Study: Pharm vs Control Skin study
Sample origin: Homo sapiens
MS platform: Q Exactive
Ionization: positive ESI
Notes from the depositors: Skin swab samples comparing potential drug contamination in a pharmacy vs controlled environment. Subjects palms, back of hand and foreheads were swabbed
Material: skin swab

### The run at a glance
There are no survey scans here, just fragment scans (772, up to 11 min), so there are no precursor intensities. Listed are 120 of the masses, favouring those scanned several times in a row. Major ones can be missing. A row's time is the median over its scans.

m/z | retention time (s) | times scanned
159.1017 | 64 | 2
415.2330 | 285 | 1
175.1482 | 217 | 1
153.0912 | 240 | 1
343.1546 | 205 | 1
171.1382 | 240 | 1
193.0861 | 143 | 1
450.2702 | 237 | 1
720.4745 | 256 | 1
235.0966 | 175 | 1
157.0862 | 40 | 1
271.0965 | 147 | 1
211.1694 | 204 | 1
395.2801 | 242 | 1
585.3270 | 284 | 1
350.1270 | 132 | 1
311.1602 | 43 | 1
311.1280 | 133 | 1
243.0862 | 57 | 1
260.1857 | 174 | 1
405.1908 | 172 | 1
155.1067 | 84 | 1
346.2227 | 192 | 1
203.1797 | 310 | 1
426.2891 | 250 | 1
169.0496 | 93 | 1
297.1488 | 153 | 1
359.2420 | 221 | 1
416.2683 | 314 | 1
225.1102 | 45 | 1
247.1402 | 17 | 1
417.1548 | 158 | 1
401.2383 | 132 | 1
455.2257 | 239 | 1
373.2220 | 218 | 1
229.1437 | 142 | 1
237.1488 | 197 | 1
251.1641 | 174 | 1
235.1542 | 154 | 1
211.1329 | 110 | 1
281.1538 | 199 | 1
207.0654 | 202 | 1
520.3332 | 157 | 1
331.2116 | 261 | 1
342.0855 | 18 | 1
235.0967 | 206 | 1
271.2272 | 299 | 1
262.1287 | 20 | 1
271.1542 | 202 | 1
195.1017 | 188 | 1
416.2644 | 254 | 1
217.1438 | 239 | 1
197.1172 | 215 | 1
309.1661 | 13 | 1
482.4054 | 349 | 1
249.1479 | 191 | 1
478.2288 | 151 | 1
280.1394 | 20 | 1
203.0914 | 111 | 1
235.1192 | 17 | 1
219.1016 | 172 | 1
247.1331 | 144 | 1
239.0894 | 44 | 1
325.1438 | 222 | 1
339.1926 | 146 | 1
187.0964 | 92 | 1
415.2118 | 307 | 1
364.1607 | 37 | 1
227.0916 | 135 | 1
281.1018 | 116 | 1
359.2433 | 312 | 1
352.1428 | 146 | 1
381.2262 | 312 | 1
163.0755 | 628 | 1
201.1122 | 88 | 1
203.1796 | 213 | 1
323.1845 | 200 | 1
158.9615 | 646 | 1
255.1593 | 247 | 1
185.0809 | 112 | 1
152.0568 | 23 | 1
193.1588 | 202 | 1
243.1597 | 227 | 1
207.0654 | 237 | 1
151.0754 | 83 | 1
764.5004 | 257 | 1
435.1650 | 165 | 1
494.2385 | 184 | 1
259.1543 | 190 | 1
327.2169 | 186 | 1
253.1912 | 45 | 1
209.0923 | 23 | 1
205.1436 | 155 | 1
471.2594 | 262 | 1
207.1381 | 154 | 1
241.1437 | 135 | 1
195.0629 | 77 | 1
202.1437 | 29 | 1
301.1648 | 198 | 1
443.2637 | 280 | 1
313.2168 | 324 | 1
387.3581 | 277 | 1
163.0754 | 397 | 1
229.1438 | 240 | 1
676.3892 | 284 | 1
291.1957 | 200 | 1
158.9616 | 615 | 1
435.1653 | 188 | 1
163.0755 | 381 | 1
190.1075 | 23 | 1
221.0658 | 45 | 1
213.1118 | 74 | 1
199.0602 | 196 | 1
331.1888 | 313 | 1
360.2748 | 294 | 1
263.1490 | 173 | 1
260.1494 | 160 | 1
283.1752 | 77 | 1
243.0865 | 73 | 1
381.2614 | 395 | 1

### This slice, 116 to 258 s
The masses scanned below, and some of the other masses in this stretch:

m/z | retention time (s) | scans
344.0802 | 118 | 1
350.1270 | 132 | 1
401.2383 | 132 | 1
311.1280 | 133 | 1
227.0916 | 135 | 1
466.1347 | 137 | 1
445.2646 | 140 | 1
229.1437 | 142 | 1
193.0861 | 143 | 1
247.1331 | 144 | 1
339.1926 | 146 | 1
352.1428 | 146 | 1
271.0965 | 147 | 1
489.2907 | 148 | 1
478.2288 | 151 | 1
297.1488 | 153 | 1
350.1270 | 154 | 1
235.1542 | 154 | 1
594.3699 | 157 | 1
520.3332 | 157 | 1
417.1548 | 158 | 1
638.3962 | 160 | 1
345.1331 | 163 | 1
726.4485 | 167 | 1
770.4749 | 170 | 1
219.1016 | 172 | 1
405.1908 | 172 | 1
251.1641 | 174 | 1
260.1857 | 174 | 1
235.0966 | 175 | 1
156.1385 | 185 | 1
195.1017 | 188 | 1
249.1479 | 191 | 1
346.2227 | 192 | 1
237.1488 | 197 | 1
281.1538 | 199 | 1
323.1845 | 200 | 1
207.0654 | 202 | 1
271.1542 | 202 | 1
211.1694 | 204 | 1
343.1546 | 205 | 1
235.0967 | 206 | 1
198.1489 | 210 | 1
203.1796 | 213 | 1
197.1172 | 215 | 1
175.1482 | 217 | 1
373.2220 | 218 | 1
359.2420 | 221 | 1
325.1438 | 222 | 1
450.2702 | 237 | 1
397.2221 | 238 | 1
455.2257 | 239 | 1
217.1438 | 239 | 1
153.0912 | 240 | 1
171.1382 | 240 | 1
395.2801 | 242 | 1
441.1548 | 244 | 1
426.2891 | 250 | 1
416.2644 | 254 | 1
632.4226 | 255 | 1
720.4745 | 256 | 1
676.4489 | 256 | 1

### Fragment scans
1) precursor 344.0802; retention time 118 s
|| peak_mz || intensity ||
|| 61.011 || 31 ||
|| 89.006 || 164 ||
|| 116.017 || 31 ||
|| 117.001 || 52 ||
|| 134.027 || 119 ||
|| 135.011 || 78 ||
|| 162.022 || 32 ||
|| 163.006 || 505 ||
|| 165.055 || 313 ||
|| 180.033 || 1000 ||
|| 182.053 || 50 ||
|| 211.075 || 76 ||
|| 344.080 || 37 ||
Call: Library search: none. Candidate ion formulas, none certain: C14H18NO7S+, score 0.62. If right, neutral C14H17NO7S, [M+H]+. Under C14H18NO7S+: fragment formulas: 180.033 C5H10NO4S+, 165.055 C9H9O3+, 163.006 C5H7O4S+, 135.011 C4H7O3S+, 134.027 C4H8NO2S+, 117.001 C4H5O2S+, 89.006 C3H5OS+.

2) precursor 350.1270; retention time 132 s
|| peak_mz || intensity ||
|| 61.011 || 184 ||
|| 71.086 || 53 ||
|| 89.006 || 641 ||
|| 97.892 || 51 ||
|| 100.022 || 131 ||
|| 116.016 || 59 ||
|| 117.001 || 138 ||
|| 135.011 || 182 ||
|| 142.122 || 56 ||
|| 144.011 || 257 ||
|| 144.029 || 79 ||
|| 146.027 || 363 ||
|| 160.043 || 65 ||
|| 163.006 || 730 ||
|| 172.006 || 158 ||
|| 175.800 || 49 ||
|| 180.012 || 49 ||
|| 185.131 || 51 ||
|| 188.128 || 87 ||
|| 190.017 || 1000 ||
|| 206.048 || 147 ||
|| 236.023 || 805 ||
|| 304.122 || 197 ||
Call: C14H24NO7S+; most likely C14H23NO7S as [M+H]+. No structure assigned.
Peak formulas, by exact mass:
61.011: C2H5S+
71.086: C5H11+
89.006: C3H5OS+
100.022: C4H6NS+
116.016: C4H6NOS+
117.001: C4H5O2S+
135.011: C4H7O3S+
142.122: C8H16NO+
144.011: C5H6NO2S+
144.029: C5H6NO4+
146.027: C5H8NO2S+
160.043: C6H10NO2S+
163.006: C5H7O4S+
172.006: C6H6NO3S+
180.012: C8H6NO2S+
188.128: C9H18NO3+
190.017: C6H8NO4S+
206.048: C7H12NO4S+
236.023: C7H10NO6S+
304.122: C13H22NO5S+ loss of CH2O2

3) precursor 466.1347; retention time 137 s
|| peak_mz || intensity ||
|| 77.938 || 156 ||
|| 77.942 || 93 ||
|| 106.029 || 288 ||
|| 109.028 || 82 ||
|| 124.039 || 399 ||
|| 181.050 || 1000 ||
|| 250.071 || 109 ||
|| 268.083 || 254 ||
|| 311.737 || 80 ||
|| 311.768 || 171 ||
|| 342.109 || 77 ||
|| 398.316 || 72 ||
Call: C21H24NO11+; most likely C21H23NO11 as [M+H]+. No structure assigned. Likely class: Tannins.
Peak formulas, by exact mass:
106.029: C6H4NO+
109.028: C6H5O2+
124.039: C6H6NO2+
181.050: C9H9O4+
250.071: C12H12NO5+

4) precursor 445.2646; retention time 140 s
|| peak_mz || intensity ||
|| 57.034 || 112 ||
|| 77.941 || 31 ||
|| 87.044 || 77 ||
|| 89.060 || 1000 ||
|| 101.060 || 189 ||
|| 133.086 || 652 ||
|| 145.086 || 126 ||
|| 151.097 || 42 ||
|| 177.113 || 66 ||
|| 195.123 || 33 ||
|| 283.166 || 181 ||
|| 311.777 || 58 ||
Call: C19H41O11+; most likely C19H40O11 as [M+H]+. No structure assigned. Likely class: Glycerolipids.
Peak formulas, by exact mass:
57.034: C3H5O+
87.044: C4H7O2+
89.060: C4H9O2+
101.060: C5H9O2+
133.086: C6H13O3+
145.086: C7H13O3+
151.097: C6H15O4+
177.113: C8H17O4+

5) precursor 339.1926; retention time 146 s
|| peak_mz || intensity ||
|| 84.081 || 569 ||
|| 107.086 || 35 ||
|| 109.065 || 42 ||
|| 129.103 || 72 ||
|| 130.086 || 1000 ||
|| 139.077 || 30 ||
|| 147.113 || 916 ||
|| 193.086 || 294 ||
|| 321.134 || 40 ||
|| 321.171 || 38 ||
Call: C17H27N2O5+; most likely C17H26N2O5 as [M+H]+. No structure assigned.
Peak formulas, by exact mass:
84.081: C5H10N+
109.065: C7H9O+
129.103: C6H13N2O+
130.086: C6H12NO2+
147.113: C6H15N2O2+
193.086: C11H13O3+
Possible structures for C17H26N2O5 [M+H]+ (probability):
NCCCCC(NC(=O)CCCCc1cc(O)cc(O)c1)C(=O)O (in silico), p=0.11
NCCCCC(NC(=O)CCCCc1ccc(O)c(O)c1)C(=O)O (in silico), p=0.04
something else, p=0.85

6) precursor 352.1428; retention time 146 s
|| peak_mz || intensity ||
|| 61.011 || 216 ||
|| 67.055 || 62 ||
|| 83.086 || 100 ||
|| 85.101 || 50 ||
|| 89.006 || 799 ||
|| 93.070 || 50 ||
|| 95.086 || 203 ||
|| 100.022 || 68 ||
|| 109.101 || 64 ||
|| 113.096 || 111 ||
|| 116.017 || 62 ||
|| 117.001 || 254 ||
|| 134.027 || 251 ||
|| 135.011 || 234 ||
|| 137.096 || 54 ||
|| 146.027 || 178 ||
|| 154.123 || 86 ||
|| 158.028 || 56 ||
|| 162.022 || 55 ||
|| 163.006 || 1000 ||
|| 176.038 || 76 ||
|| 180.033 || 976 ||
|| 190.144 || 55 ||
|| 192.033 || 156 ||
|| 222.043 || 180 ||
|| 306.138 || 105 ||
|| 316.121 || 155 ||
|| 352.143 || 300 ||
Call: Tentative composition C14H26NO7S+.
Peak formulas, by exact mass:
61.011: C2H5S+
67.055: C5H7+
83.086: C6H11+
85.101: C6H13+
89.006: C3H5OS+
93.070: C7H9+
95.086: C7H11+
100.022: C4H6NS+
109.101: C8H13+
113.096: C7H13O+
116.017: C4H6NOS+
117.001: C4H5O2S+
134.027: C4H8NO2S+
135.011: C4H7O3S+
137.096: C9H13O+
146.027: C5H8NO2S+
154.123: C9H16NO+
158.028: C6H8NO2S+
162.022: C5H8NO3S+
163.006: C5H7O4S+
176.038: C6H10NO3S+
180.033: C5H10NO4S+
190.144: C9H20NO3+
192.033: C6H10NO4S+
222.043: C7H12NO5S+
306.138: C13H24NO5S+ loss of CH2O2
316.121: C14H22NO5S+ loss of 2 H2O
352.143: C14H26NO7S+ (precursor)

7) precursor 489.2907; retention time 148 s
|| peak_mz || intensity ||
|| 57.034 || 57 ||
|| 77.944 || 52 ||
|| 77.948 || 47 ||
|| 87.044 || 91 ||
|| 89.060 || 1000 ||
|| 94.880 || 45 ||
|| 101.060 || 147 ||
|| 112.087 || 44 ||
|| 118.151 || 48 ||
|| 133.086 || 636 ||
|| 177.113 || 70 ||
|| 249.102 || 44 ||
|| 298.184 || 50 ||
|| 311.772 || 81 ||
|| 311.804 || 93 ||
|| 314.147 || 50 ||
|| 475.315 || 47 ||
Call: C21H45O12+; most likely C21H44O12 as [M+H]+. No structure assigned.
Peak formulas, by exact mass:
57.034: C3H5O+
87.044: C4H7O2+
89.060: C4H9O2+
101.060: C5H9O2+
133.086: C6H13O3+
177.113: C8H17O4+
Possible structures for C21H44O12 [M+H]+ (probability):
OCCOCCOCCOCCOCCOCCOCC(O)COCCOCCOCCO (in silico), p=0.06
OCCOCCOCCOCCOCCOCC(O)COCCOCCOCCOCCO (in silico), p=0.04
something else, p=0.90

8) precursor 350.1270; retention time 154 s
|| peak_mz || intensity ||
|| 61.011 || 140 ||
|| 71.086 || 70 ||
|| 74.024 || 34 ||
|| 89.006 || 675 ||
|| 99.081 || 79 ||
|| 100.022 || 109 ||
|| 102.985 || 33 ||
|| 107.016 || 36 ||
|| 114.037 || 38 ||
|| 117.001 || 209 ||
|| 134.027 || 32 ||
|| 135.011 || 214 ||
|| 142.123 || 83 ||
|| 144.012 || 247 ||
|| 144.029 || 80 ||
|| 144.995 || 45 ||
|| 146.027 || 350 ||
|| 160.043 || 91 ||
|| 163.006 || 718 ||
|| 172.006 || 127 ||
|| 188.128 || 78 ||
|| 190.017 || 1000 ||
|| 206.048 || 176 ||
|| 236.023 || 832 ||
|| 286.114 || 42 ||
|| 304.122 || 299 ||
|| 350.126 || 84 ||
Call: C14H24NO7S+; most likely C14H23NO7S as [M+H]+. No structure assigned. Likely class: Carboxylic acids and derivatives.
Peak formulas, by exact mass:
61.011: C2H5S+
71.086: C5H11+
89.006: C3H5OS+
99.081: C6H11O+
100.022: C4H6NS+
117.001: C4H5O2S+
135.011: C4H7O3S+
142.123: C8H16NO+
144.012: C5H6NO2S+
144.029: C5H6NO4+
144.995: C5H5O3S+
146.027: C5H8NO2S+
160.043: C6H10NO2S+
163.006: C5H7O4S+
172.006: C6H6NO3S+
188.128: C9H18NO3+
190.017: C6H8NO4S+
206.048: C7H12NO4S+
236.023: C7H10NO6S+
304.122: C13H22NO5S+ loss of CH2O2
350.126: C14H24NO7S+ (precursor)

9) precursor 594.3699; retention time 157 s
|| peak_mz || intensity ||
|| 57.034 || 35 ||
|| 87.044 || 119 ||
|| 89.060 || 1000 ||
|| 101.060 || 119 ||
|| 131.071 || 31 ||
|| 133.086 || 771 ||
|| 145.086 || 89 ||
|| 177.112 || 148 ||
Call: C25H56NO14+; most likely C25H52O14 as [M+NH4]+. No structure assigned.
Peak formulas, by exact mass:
87.044: C4H7O2+
89.060: C4H9O2+
101.060: C5H9O2+
133.086: C6H13O3+
145.086: C7H13O3+
177.112: C8H17O4+
Possible structures for C25H52O14 [M+NH4]+ (probability):
OCCOCCOCCOCCOCCOCCOCC(O)COCCOCCOCCOCCOCCO (in silico), p=0.07
OCCOCCOCCOCCOCCOCCOCCOCCOCCOCCOCCOCC(O)CO (in silico), p=0.05
COC(O)COCCOCCOCCOCCOCCOCCOCCOCCOCCOCCOCCO, p=0.04
OCCOCCOCCOCCOCCOCCOCCOCC(O)COCCOCCOCCOCCO (in silico), p=0.03
something else, p=0.81

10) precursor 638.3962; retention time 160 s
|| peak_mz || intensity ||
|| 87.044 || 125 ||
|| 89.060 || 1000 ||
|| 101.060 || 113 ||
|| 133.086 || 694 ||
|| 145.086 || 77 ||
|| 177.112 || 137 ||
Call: C27H60NO15+; most likely C27H56O15 as [M+NH4]+. No structure assigned.
Peak formulas, by exact mass:
87.044: C4H7O2+
89.060: C4H9O2+
101.060: C5H9O2+
133.086: C6H13O3+
145.086: C7H13O3+
177.112: C8H17O4+
Possible structures for C27H56O15 [M+NH4]+ (probability):
OCCOCCOCCOCCOCCOCCOCCOCCOCCOCCOCCOCOCCOCCO, p=0.11
OCCOCCOCCOCCOCCOCCOCC(O)COCCOCCOCCOCCOCCOCCO (in silico), p=0.10
something else, p=0.79

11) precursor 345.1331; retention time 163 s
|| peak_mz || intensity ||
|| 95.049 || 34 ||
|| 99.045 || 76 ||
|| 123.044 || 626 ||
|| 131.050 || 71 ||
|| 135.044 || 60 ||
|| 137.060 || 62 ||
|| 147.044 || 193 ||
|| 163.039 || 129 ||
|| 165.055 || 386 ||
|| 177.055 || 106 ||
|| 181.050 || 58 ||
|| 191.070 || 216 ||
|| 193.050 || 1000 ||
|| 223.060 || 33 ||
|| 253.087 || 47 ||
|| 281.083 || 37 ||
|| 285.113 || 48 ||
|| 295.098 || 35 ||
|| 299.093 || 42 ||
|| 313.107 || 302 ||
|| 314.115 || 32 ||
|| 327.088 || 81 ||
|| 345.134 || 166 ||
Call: Composition C19H21O6+; not identified further.
Peak formulas, by exact mass:
99.045: C5H7O2+
123.044: C7H7O2+
131.050: C9H7O+
135.044: C8H7O2+
137.060: C8H9O2+
147.044: C9H7O2+
163.039: C9H7O3+
165.055: C9H9O3+
177.055: C10H9O3+
181.050: C9H9O4+
191.070: C11H11O3+
193.050: C10H9O4+
285.113: C17H17O4+ loss of C2H4O2
313.107: C18H17O5+ loss of CH4O
345.134: C19H21O6+ (precursor)

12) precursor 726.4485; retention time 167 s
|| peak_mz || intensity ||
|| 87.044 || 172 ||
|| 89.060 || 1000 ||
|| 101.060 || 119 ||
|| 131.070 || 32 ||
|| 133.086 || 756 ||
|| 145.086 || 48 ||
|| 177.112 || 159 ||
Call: C31H68NO17+; most likely C31H64O17 as [M+NH4]+. No structure assigned. Likely class: Glycerolipids.
Peak formulas, by exact mass:
87.044: C4H7O2+
89.060: C4H9O2+
101.060: C5H9O2+
133.086: C6H13O3+
145.086: C7H13O3+
177.112: C8H17O4+
Possible structures for C31H64O17 [M+NH4]+ (probability):
OCCOCCOCCOCCOCCOCCOCCOCC(O)COCCOCCOCCOCCOCCOCCOCCO (in silico), p=0.07
OCCOCCOCCOCCOCCOCCOCCOCCOCC(O)COCCOCCOCCOCCOCCOCCO (in silico), p=0.03
something else, p=0.90

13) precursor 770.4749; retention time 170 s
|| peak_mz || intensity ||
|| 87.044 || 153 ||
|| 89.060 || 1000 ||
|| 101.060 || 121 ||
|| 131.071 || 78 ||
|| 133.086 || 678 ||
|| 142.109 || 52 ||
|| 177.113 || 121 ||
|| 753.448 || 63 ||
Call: C33H72NO18+; most likely C33H68O18 as [M+NH4]+. No structure assigned.
Peak formulas, by exact mass:
87.044: C4H7O2+
89.060: C4H9O2+
101.060: C5H9O2+
131.071: C6H11O3+
133.086: C6H13O3+
177.113: C8H17O4+
753.448: C33H69O18+ loss of NH3
Possible structures for C33H68O18 [M+NH4]+ (probability):
OCCOCCOCCOCCOCCOCC(COCCOCCOCCOCCOCCO)OCCOCCOCCOCCOCCO, p=0.13
something else, p=0.87

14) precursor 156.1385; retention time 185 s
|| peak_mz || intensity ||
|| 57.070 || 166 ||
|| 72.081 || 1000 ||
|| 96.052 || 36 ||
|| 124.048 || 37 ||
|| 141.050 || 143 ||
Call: Composition C9H18NO+; not identified further.
Peak formulas, by exact mass:
57.070: C4H9+ loss of C5H9NO
72.081: C4H10N+ loss of C5H8O

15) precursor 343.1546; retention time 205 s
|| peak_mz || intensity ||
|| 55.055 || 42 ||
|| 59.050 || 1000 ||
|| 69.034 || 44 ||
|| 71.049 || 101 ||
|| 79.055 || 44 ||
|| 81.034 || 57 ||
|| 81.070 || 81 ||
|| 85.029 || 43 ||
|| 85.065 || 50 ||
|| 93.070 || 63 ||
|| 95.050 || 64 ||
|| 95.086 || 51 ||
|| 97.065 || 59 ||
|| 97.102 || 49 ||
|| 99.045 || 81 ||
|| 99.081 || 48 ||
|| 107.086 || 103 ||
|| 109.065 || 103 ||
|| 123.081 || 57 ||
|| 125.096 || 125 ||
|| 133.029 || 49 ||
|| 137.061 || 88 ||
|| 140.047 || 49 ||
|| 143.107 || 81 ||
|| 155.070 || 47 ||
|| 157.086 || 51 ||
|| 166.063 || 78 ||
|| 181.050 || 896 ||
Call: Tentative composition C20H23O5+.
Peak formulas, by exact mass:
55.055: C4H7+
59.050: C3H7O+
69.034: C4H5O+
71.049: C4H7O+
79.055: C6H7+
81.034: C5H5O+
81.070: C6H9+
85.029: C4H5O2+
85.065: C5H9O+
93.070: C7H9+
95.050: C6H7O+
95.086: C7H11+
97.065: C6H9O+
97.102: C7H13+
99.045: C5H7O2+
99.081: C6H11O+
107.086: C8H11+
109.065: C7H9O+
123.081: C8H11O+
125.096: C8H13O+
133.029: C8H5O2+
137.061: C8H9O2+
143.107: C8H15O2+
155.070: C8H11O3+
157.086: C8H13O3+
181.050: C9H9O4+

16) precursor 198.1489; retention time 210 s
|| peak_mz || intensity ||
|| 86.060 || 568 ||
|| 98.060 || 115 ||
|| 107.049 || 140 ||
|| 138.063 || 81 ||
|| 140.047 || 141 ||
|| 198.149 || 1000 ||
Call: C11H20NO2+; most likely C11H19NO2 as [M+H]+. No structure assigned.
Peak formulas, by exact mass:
86.060: C4H8NO+
98.060: C5H8NO+
107.049: C7H7O+
198.149: C11H20NO2+ (precursor)

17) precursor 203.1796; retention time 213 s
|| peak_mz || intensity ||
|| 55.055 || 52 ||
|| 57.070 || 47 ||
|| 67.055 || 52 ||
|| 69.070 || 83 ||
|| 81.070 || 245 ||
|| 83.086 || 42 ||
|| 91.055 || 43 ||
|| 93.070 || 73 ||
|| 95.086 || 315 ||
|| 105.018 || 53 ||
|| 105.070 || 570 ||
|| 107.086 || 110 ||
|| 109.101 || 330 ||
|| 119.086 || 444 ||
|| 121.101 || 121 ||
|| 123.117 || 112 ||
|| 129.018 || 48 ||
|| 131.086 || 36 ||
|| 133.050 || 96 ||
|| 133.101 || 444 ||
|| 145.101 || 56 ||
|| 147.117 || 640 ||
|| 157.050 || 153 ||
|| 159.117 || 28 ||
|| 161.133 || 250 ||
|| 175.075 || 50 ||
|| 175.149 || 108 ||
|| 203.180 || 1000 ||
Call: Composition C15H23+; not identified further.
Peak formulas, by exact mass:
55.055: C4H7+
57.070: C4H9+
67.055: C5H7+
69.070: C5H9+
81.070: C6H9+
83.086: C6H11+
91.055: C7H7+
93.070: C7H9+
95.086: C7H11+
105.070: C8H9+ loss of C7H14
107.086: C8H11+ loss of C7H12
109.101: C8H13+ loss of C7H10
119.086: C9H11+ loss of C6H12
121.101: C9H13+ loss of C6H10
123.117: C9H15+ loss of C6H8
131.086: C10H11+ loss of C5H12
133.101: C10H13+ loss of C5H10
145.101: C11H13+ loss of C4H10
147.117: C11H15+ loss of C4H8
159.117: C12H15+ loss of C3H8
161.133: C12H17+ loss of C3H6
175.149: C13H19+ loss of C2H4
203.180: C15H23+ (precursor)

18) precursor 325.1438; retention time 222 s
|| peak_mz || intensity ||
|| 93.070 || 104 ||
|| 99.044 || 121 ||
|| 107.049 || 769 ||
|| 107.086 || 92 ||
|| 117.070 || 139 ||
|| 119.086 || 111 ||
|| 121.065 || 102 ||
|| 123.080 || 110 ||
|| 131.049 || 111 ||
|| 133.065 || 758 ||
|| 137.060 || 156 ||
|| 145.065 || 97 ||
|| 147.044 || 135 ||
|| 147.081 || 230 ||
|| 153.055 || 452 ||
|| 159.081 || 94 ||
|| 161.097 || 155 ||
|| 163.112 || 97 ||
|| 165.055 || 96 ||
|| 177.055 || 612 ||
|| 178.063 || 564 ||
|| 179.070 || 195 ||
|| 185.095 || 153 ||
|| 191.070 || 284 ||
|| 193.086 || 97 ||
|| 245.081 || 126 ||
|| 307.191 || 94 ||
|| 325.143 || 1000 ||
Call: Composition C20H21O4+; not identified further.
Peak formulas, by exact mass:
93.070: C7H9+
99.044: C5H7O2+
107.049: C7H7O+
107.086: C8H11+
117.070: C9H9+
119.086: C9H11+
121.065: C8H9O+
123.080: C8H11O+
131.049: C9H7O+
133.065: C9H9O+
137.060: C8H9O2+
145.065: C10H9O+
147.044: C9H7O2+
147.081: C10H11O+
153.055: C8H9O3+
159.081: C11H11O+
161.097: C11H13O+
163.112: C11H15O+
165.055: C9H9O3+
177.055: C10H9O3+
178.063: C10H10O3+•
179.070: C10H11O3+
185.095: C13H13O+
191.070: C11H11O3+
193.086: C11H13O3+
245.081: C14H13O4+ loss of C6H8
325.143: C20H21O4+ (precursor)

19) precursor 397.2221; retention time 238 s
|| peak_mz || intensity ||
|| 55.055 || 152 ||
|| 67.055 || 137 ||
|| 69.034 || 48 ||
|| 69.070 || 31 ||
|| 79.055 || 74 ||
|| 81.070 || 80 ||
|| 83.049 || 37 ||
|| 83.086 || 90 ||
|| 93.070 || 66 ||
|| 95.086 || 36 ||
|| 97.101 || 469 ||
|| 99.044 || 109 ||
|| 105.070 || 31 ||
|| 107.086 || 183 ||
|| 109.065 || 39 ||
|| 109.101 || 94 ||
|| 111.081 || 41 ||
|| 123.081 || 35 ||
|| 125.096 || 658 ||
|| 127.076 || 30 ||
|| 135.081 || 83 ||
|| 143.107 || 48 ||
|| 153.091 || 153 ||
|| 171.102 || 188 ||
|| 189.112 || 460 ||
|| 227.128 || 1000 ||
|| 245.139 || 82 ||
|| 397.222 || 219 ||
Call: Composition C21H33O7+; not identified further. This ion alone may not settle the call.
Peak formulas, by exact mass:
55.055: C4H7+
67.055: C5H7+
69.034: C4H5O+
79.055: C6H7+
81.070: C6H9+
83.086: C6H11+
93.070: C7H9+
97.101: C7H13+
99.044: C5H7O2+
107.086: C8H11+
109.101: C8H13+
111.081: C7H11O+
125.096: C8H13O+
135.081: C9H11O+
143.107: C8H15O2+
153.091: C9H13O2+
171.102: C9H15O3+
189.112: C9H17O4+
227.128: C12H19O4+
245.139: C12H21O5+
397.222: C21H33O7+ (precursor)

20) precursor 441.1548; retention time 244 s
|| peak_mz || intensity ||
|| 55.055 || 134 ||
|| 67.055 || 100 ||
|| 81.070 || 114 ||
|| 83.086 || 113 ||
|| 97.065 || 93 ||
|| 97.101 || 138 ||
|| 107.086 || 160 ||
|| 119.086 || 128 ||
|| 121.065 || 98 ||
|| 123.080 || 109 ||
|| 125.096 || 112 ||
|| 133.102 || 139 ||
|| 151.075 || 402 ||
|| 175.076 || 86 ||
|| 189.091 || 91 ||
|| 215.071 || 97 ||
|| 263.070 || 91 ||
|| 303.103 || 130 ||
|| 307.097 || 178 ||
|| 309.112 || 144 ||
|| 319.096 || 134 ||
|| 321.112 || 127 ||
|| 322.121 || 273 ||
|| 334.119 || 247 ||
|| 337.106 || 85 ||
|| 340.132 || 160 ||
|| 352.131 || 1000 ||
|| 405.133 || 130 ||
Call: Tentative composition C24H25O8+.
Peak formulas, by exact mass:
55.055: C4H7+
67.055: C5H7+
81.070: C6H9+
83.086: C6H11+
97.065: C6H9O+
97.101: C7H13+
107.086: C8H11+
119.086: C9H11+
121.065: C8H9O+
123.080: C8H11O+
125.096: C8H13O+
133.102: C10H13+
151.075: C9H11O2+
175.076: C11H11O2+
189.091: C12H13O2+
215.071: C13H11O3+
263.070: C17H11O3+
307.097: C19H15O4+
309.112: C19H17O4+
319.096: C20H15O4+
321.112: C20H17O4+
322.121: C20H18O4+•
334.119: C21H18O4+•
337.106: C20H17O5+
340.132: C20H20O5+•
352.131: C21H20O5+•
405.133: C24H21O6+ loss of 2 H2O

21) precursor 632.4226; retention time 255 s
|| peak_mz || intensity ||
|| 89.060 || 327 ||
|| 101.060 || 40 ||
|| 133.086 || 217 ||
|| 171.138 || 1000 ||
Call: C29H62NO13+; most likely C29H58O13 as [M+NH4]+. No structure assigned.
Peak formulas, by exact mass:
89.060: C4H9O2+
133.086: C6H13O3+
171.138: C10H19O2+
Possible structures for C29H58O13 [M+NH4]+ (probability):
CCCCCCCC(=O)OCCOCCOCCOCCOCCOCC(O)COCCOCCOCCOCCO (in silico), p=0.09
CCCCCCCC(=O)OCCOCCOCCOCCOCCOCCOCCOCCOCCOCC(O)CO (in silico), p=0.06
something else, p=0.85

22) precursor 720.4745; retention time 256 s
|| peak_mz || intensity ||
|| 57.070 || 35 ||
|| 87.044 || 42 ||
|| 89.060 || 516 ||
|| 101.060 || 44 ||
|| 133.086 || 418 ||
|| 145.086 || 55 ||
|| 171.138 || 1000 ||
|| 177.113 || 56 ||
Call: C33H70NO15+; most likely C33H66O15 as [M+NH4]+. No structure assigned.
Peak formulas, by exact mass:
87.044: C4H7O2+
89.060: C4H9O2+
101.060: C5H9O2+
133.086: C6H13O3+
145.086: C7H13O3+
171.138: C10H19O2+
177.113: C8H17O4+
Possible structures for C33H66O15 [M+NH4]+ (probability):
CCCCCCCC(=O)OCCOCCOCCOCCOCCOCCOCCOCC(O)COCCOCCOCCOCCO (in silico), p=0.07
CCCCCCCC(=O)OCCOCC(O)COCCOCCOCCOCCOCCOCCOCCOCCOCCOCCO (in silico), p=0.05
CCCCCCCC(=O)OCCOCCOCCOCCOCCOCCOCCOCCOCCOCCOCCOCC(O)CO (in silico), p=0.03
something else, p=0.85

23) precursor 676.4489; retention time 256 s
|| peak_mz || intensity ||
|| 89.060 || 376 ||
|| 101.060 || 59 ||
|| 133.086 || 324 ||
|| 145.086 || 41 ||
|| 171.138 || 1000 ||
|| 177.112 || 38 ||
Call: C31H66NO14+; most likely C31H62O14 as [M+NH4]+. No structure assigned.
Peak formulas, by exact mass:
89.060: C4H9O2+
101.060: C5H9O2+
133.086: C6H13O3+
145.086: C7H13O3+
171.138: C10H19O2+
Possible structures for C31H62O14 [M+NH4]+ (probability):
CCCCCCCC(=O)OCCOCCOCCOCCOCCOCCOCC(O)COCCOCCOCCOCCO (in silico), p=0.11
CCCCCCCC(=O)OCCOCCOCCOCCOCCOCCOCCOCCOCCOCCOCC(O)CO (in silico), p=0.04
CCCCCCCC(=O)OCCOCCOCCOCCOCCOCCOCCOCC(O)COCCOCCOCCO (in silico), p=0.03
something else, p=0.82

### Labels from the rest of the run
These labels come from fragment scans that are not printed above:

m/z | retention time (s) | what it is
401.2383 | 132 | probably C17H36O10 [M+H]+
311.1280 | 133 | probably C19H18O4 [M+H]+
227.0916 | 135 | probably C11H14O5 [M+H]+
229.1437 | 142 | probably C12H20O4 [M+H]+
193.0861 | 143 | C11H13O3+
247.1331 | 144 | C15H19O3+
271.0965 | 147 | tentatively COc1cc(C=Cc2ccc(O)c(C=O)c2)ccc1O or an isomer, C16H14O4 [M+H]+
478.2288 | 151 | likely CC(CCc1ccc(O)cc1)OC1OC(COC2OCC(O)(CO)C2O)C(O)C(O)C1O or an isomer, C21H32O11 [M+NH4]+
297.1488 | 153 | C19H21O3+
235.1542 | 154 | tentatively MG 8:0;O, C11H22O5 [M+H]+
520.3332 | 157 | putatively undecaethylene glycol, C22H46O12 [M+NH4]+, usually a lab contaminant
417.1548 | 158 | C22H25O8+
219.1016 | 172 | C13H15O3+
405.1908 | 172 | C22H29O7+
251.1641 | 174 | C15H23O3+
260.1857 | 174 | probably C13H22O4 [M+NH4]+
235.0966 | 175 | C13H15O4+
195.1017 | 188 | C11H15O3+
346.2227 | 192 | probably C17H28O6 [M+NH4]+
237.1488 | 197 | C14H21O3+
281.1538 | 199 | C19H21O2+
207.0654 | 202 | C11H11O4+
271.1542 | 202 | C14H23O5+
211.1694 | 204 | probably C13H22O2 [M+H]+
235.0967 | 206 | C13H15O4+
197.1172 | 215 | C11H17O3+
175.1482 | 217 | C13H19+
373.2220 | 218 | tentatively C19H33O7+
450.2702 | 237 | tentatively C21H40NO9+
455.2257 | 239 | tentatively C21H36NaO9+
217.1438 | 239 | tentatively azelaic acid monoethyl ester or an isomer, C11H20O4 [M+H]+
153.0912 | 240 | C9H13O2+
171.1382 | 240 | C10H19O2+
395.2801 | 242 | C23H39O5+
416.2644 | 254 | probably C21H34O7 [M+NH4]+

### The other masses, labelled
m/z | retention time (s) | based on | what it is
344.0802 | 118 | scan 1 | unknown
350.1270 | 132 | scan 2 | probably C14H23NO7S [M+H]+
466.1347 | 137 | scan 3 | probably C21H23NO11 [M+H]+
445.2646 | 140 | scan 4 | probably C19H40O11 [M+H]+
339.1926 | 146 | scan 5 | probably C17H26N2O5 [M+H]+
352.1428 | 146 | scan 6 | tentatively C14H26NO7S+
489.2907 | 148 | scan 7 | probably C21H44O12 [M+H]+
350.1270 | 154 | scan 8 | probably C14H23NO7S [M+H]+
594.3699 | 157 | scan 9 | probably C25H52O14 [M+NH4]+, in a PEG-type series, so probably a contaminant
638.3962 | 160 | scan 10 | probably C27H56O15 [M+NH4]+, in a PEG-type series, so probably a contaminant
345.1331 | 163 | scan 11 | C19H21O6+
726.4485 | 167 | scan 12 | probably C31H64O17 [M+NH4]+, in a PEG-type series, so probably a contaminant
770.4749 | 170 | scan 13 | probably C33H68O18 [M+NH4]+, in a PEG-type series, so probably a contaminant
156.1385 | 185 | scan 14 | C9H18NO+
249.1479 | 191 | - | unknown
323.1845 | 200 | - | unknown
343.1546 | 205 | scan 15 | tentatively C20H23O5+
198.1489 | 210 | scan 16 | probably C11H19NO2 [M+H]+
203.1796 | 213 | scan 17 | C15H23+
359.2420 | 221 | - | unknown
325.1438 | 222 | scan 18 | C20H21O4+
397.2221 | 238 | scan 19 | probably C21H33O7+
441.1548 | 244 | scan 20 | tentatively C24H25O8+
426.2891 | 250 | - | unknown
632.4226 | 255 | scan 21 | probably C29H58O13 [M+NH4]+, in a PEG-type series, so probably a contaminant
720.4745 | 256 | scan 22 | probably C33H66O15 [M+NH4]+, in a PEG-type series, so probably a contaminant
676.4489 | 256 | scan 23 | probably C31H62O14 [M+NH4]+, in a PEG-type series, so probably a contaminant